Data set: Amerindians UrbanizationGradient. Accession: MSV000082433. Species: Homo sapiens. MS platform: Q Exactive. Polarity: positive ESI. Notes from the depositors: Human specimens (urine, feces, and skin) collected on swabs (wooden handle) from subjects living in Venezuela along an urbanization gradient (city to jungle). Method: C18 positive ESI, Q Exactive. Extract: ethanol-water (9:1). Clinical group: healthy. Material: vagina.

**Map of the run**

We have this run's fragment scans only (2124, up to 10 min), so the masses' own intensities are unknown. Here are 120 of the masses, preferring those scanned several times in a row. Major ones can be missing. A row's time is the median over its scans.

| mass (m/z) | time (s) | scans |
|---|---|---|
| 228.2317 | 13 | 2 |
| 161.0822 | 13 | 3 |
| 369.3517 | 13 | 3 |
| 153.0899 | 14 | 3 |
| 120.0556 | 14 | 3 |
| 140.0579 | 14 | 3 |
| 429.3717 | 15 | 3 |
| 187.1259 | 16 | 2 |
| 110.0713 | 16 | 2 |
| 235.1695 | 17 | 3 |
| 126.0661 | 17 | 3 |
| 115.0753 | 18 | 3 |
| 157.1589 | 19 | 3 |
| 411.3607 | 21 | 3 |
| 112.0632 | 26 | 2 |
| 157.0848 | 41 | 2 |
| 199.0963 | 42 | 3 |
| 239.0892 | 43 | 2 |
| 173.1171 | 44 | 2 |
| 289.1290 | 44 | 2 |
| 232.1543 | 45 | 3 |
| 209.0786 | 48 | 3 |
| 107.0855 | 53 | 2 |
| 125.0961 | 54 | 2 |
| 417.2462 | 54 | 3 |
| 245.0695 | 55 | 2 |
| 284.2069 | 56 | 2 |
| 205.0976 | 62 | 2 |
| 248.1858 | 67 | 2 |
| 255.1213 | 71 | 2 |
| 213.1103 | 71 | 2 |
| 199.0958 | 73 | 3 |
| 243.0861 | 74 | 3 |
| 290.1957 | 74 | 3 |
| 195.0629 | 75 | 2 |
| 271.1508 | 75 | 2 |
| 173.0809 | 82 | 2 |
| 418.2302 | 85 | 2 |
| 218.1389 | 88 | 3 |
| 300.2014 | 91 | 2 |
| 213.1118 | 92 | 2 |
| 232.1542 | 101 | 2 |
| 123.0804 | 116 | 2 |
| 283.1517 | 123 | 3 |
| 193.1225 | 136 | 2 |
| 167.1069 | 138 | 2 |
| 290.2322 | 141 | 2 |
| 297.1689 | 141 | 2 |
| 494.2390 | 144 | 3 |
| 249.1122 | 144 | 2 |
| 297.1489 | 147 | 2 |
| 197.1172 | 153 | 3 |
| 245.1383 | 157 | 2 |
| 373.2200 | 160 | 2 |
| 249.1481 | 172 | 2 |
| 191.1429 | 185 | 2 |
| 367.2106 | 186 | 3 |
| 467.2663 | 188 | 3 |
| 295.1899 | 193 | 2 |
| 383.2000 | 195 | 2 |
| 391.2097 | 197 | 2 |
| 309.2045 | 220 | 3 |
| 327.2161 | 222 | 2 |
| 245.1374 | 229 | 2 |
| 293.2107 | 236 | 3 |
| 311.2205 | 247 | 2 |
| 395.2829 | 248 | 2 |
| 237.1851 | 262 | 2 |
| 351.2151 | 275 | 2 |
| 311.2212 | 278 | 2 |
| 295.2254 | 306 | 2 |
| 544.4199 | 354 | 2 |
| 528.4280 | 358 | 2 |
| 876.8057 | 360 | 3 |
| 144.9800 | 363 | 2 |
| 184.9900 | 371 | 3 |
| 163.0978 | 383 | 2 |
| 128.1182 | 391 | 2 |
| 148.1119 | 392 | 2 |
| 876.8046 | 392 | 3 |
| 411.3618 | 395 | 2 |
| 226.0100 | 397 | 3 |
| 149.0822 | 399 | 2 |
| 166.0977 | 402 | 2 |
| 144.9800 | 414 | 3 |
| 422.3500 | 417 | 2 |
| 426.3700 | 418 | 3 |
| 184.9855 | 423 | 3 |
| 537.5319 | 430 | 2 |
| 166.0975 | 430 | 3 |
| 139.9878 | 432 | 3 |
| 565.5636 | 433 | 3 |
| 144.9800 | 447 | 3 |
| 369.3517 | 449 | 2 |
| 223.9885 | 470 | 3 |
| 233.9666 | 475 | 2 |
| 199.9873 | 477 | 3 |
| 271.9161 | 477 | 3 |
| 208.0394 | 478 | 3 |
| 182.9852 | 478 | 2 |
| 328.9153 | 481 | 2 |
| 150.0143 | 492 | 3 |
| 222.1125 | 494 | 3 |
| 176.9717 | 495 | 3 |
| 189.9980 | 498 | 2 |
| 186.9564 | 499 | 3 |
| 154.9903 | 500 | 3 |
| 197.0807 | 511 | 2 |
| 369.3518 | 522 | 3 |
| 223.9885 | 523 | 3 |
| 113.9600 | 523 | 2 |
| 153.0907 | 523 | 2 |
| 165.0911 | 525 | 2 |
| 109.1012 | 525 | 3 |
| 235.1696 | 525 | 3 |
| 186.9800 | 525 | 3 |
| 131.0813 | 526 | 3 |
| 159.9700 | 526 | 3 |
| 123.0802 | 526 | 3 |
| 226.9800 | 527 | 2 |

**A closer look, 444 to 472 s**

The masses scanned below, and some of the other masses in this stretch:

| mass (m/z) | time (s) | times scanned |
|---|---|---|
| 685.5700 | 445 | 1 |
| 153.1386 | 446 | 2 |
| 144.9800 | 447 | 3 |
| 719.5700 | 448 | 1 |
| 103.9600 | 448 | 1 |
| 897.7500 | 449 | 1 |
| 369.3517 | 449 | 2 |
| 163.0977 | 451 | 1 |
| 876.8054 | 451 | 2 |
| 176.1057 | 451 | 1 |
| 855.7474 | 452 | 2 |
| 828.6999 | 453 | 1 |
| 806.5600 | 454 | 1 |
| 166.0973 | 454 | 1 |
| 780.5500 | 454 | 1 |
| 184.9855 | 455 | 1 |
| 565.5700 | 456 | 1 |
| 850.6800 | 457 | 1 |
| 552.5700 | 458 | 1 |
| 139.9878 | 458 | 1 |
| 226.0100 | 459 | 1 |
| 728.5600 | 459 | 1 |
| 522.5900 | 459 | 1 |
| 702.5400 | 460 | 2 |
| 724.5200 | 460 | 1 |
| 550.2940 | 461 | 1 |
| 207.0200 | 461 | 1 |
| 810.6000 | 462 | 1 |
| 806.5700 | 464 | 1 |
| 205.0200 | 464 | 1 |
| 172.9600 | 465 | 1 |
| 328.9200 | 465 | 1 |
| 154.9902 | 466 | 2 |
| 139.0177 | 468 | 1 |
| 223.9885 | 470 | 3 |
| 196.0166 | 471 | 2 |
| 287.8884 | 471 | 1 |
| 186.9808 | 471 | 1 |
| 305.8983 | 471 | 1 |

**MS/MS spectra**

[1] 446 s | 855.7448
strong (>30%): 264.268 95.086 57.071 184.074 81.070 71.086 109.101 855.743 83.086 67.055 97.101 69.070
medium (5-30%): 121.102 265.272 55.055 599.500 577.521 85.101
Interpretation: Fragments with one fitting formula: 109.101 C8H13+, 97.101 C7H13+, 95.086 C7H11+, 85.101 C6H13+, 83.086 C6H11+, 81.070 C6H9+, 71.086 C5H11+, 69.070 C5H9+, 67.055 C5H7+, 57.071 C4H9+, 55.055 C4H7+.

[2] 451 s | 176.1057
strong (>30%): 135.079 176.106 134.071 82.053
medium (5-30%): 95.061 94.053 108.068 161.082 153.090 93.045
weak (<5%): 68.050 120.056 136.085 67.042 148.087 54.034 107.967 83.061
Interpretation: Fragments with one fitting formula: 134.071 C7H8N3+.

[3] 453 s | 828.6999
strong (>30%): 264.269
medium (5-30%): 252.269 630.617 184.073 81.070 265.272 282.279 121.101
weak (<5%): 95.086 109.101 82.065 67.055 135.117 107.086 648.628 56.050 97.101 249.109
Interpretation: Fragments with one fitting formula: 81.070 C6H9+.

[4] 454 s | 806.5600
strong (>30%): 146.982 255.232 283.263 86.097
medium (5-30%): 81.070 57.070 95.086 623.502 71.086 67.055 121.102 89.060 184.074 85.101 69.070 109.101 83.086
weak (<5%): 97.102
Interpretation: Fragments with one fitting formula: 109.101 C8H13+, 95.086 C7H11+, 89.060 C4H9O2+, 86.097 C5H12N+, 85.101 C6H13+, 83.086 C6H11+, 81.070 C6H9+, 71.086 C5H11+, 69.070 C5H9+, 67.055 C5H7+, 57.070 C4H9+.

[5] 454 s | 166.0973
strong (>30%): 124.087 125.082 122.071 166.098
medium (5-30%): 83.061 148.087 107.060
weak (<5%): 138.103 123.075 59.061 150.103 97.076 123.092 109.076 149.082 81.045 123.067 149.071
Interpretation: Ion C8H12N3O+, likely [M+H]+ of C8H11N3O; structure open.
Chance of each structure for C8H11N3O [M+H]+:
5% N-[(2-methylpyrimidin-4-yl)methyl]acetamide, CC(=O)NCc1ccnc(C)n1
5% CC(=O)Cc1cnc(C)nc1N (in silico)
3% Cc1ncc(CCC=O)c(N)n1 (in silico)
87% something else
Fragment ions:
166.098 C8H12N3O+ (precursor)
148.087 C8H10N3+ (H2O lost)
124.087 C6H10N3+ (C2H2O lost)
122.071 C6H8N3+ (C2H4O lost)
107.060 C6H7N2+ (C2H5NO lost)
83.061 C4H7N2+ (C4H5NO lost)

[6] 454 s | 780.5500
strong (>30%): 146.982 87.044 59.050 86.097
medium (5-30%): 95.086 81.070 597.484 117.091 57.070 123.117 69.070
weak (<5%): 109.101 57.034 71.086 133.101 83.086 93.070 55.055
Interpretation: Tentative composition C42H80NNaO8P+.
Fragment ions:
146.982 C2H5NaO4P+
123.117 C9H15+
117.091 C6H13O2+
109.101 C8H13+
95.086 C7H11+
93.070 C7H9+
87.044 C4H7O2+
86.097 C5H12N+
83.086 C6H11+
81.070 C6H9+
71.086 C5H11+
69.070 C5H9+
59.050 C3H7O+
57.070 C4H9+
57.034 C3H5O+

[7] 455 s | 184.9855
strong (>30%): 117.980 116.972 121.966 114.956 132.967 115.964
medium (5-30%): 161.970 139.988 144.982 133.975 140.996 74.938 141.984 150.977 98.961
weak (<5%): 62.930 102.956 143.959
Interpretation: Likely inorganic or metal-containing ion.

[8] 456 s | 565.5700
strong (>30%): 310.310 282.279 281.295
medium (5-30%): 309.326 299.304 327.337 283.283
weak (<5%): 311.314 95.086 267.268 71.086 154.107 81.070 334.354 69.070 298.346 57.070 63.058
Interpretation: Likely N-[2-(hexadecanoylamino)ethyl]octadecanamide, CCCCCCCCCCCCCCCCCC(=O)NCCNC(=O)CCCCCCCCCCCCCCC or a close isomer (C36H72N2O2, [M+H]+). Class: Fatty Acyls.
Fragment ions:
327.337 C20H43N2O+
310.310 C20H40NO+
309.326 C20H41N2+
282.279 C18H36NO+
281.295 C18H37N2+

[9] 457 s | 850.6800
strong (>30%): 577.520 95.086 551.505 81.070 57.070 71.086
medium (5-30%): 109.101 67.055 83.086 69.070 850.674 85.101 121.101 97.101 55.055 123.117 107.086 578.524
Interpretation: Fragments with one fitting formula: 123.117 C9H15+, 109.101 C8H13+, 107.086 C8H11+, 97.101 C7H13+, 95.086 C7H11+, 85.101 C6H13+, 83.086 C6H11+, 81.070 C6H9+, 71.086 C5H11+, 69.070 C5H9+, 67.055 C5H7+, 57.070 C4H9+, 55.055 C4H7+.

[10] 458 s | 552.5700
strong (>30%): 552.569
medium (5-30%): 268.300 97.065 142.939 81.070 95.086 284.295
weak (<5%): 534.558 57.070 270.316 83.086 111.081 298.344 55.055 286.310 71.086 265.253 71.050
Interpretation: Tentative composition C36H74NO2+.
Chance of each structure for C36H73NO2 [M+H]+:
21% N-(12-hydroxyoctadecyl)octadecanamide, CCCCCCCCCCCCCCCCCC(=O)NCCCCCCCCCCCC(O)CCCCCC
14% N-(18-hydroxyoctadecyl)octadecanamide, CCCCCCCCCCCCCCCCCC(=O)NCCCCCCCCCCCCCCCCCCO
6% 12-hydroxy-N-octadecyloctadecanamide, CCCCCCCCCCCCCCCCCCNC(=O)CCCCCCCCCCC(O)CCCCCC
3% N-(10-hydroxyoctadecan-9-yl)octadecanamide, CCCCCCCCCCCCCCCCCC(=O)NC(CCCCCCCC)C(O)CCCCCCCC
56% something else
Fragment ions:
552.569 C36H74NO2+ (precursor)
286.310 C18H40NO+
284.295 C18H38NO+
270.316 C18H40N+
268.300 C18H38N+
265.253 C18H33O+
111.081 C7H11O+
97.065 C6H9O+
95.086 C7H11+
83.086 C6H11+
81.070 C6H9+
71.086 C5H11+
71.050 C4H7O+
57.070 C4H9+
55.055 C4H7+

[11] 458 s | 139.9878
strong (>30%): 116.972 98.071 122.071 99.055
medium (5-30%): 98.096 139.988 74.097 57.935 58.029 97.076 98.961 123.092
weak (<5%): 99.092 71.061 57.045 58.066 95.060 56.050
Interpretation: Reads as nickel adduct ion (NiC4H6N2+).

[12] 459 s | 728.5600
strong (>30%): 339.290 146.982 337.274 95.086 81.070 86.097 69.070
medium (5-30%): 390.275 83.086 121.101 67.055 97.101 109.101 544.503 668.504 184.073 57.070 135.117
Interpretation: Ion C41H79NO7P+, likely [M+H]+ of C41H78NO7P; structure open. Class: Glycerophospholipids.
Fragment ions:
668.504 C38H71NO6P+ (C3H8O lost)
390.275 C20H41NO4P+
339.290 C21H39O3+
337.274 C21H37O3+
184.073 C5H15NO4P+
135.117 C10H15+
109.101 C8H13+
97.101 C7H13+
95.086 C7H11+
86.097 C5H12N+
83.086 C6H11+
81.070 C6H9+
69.070 C5H9+
67.055 C5H7+
57.070 C4H9+

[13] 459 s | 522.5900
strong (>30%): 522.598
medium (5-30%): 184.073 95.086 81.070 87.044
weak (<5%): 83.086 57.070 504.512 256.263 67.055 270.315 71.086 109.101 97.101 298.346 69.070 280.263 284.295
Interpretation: Fragments with one fitting formula: 109.101 C8H13+, 97.101 C7H13+, 95.086 C7H11+, 87.044 C4H7O2+, 83.086 C6H11+, 81.070 C6H9+, 71.086 C5H11+, 69.070 C5H9+, 67.055 C5H7+, 57.070 C4H9+.

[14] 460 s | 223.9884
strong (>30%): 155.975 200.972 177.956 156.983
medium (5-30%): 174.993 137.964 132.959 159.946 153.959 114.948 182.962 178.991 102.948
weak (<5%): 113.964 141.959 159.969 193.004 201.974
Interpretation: Likely inorganic or metal-containing ion.

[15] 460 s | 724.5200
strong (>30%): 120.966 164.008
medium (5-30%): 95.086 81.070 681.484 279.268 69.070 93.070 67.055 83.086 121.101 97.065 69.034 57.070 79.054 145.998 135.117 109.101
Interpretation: Composition C39H76NNaO7P+; not identified further. Class: Glycerophospholipids.
Fragment ions:
681.484 C37H71NaO7P+ (C2H5N lost)
279.268 C19H35O+
164.008 C2H8NNaO4P+
145.998 C2H6NNaO3P+
135.117 C10H15+
109.101 C8H13+
97.065 C6H9O+
95.086 C7H11+
93.070 C7H9+
83.086 C6H11+
81.070 C6H9+
79.054 C6H7+
69.070 C5H9+
69.034 C4H5O+
67.055 C5H7+
57.070 C4H9+

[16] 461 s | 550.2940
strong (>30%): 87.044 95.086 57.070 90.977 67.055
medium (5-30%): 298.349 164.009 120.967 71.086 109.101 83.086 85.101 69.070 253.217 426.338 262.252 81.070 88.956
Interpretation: Fragments with one fitting formula: 109.101 C8H13+, 95.086 C7H11+, 87.044 C4H7O2+, 85.101 C6H13+, 83.086 C6H11+, 81.070 C6H9+, 71.086 C5H11+, 69.070 C5H9+, 67.055 C5H7+, 57.070 C4H9+.

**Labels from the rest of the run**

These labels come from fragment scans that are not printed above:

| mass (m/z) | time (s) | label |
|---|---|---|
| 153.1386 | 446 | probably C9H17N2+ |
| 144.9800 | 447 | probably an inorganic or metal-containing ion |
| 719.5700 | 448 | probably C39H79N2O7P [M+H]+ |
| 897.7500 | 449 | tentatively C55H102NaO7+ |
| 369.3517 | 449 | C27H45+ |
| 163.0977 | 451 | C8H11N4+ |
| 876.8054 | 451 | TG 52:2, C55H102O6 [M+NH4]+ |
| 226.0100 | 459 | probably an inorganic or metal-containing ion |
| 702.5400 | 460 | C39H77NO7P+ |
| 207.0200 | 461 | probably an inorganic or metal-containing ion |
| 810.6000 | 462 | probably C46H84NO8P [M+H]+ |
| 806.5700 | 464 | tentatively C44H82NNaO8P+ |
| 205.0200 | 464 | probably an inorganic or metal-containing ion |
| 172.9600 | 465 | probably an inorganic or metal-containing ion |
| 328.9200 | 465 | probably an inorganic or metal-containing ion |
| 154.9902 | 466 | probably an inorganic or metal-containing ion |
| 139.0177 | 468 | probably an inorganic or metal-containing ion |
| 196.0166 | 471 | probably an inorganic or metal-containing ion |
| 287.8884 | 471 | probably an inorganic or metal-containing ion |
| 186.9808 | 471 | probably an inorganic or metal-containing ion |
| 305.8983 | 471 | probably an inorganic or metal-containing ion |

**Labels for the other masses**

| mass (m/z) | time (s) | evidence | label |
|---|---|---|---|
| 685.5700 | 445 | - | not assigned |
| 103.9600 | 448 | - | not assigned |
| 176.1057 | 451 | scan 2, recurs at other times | not assigned (perhaps background, or a peak's tail) |
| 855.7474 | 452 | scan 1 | not assigned |
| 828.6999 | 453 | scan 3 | not assigned |
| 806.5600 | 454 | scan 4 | not assigned |
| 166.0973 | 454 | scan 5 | probably C8H11N3O [M+H]+ |
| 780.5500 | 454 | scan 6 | tentatively C42H80NNaO8P+ |
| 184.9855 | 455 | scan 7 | probably an inorganic or metal-containing ion |
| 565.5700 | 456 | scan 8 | likely N-[2-(hexadecanoylamino)ethyl]octadecanamide or an isomer, C36H72N2O2 [M+H]+, usually a lab contaminant |
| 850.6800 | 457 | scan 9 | not assigned |
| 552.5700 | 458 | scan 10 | tentatively C36H74NO2+ |
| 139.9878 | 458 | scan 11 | probably a nickel adduct ion |
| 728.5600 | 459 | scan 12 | probably C41H78NO7P [M+H]+ |
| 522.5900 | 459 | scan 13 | not assigned |
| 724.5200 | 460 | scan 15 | C39H76NNaO7P+ |
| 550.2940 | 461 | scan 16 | not assigned |
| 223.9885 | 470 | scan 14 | probably an inorganic or metal-containing ion |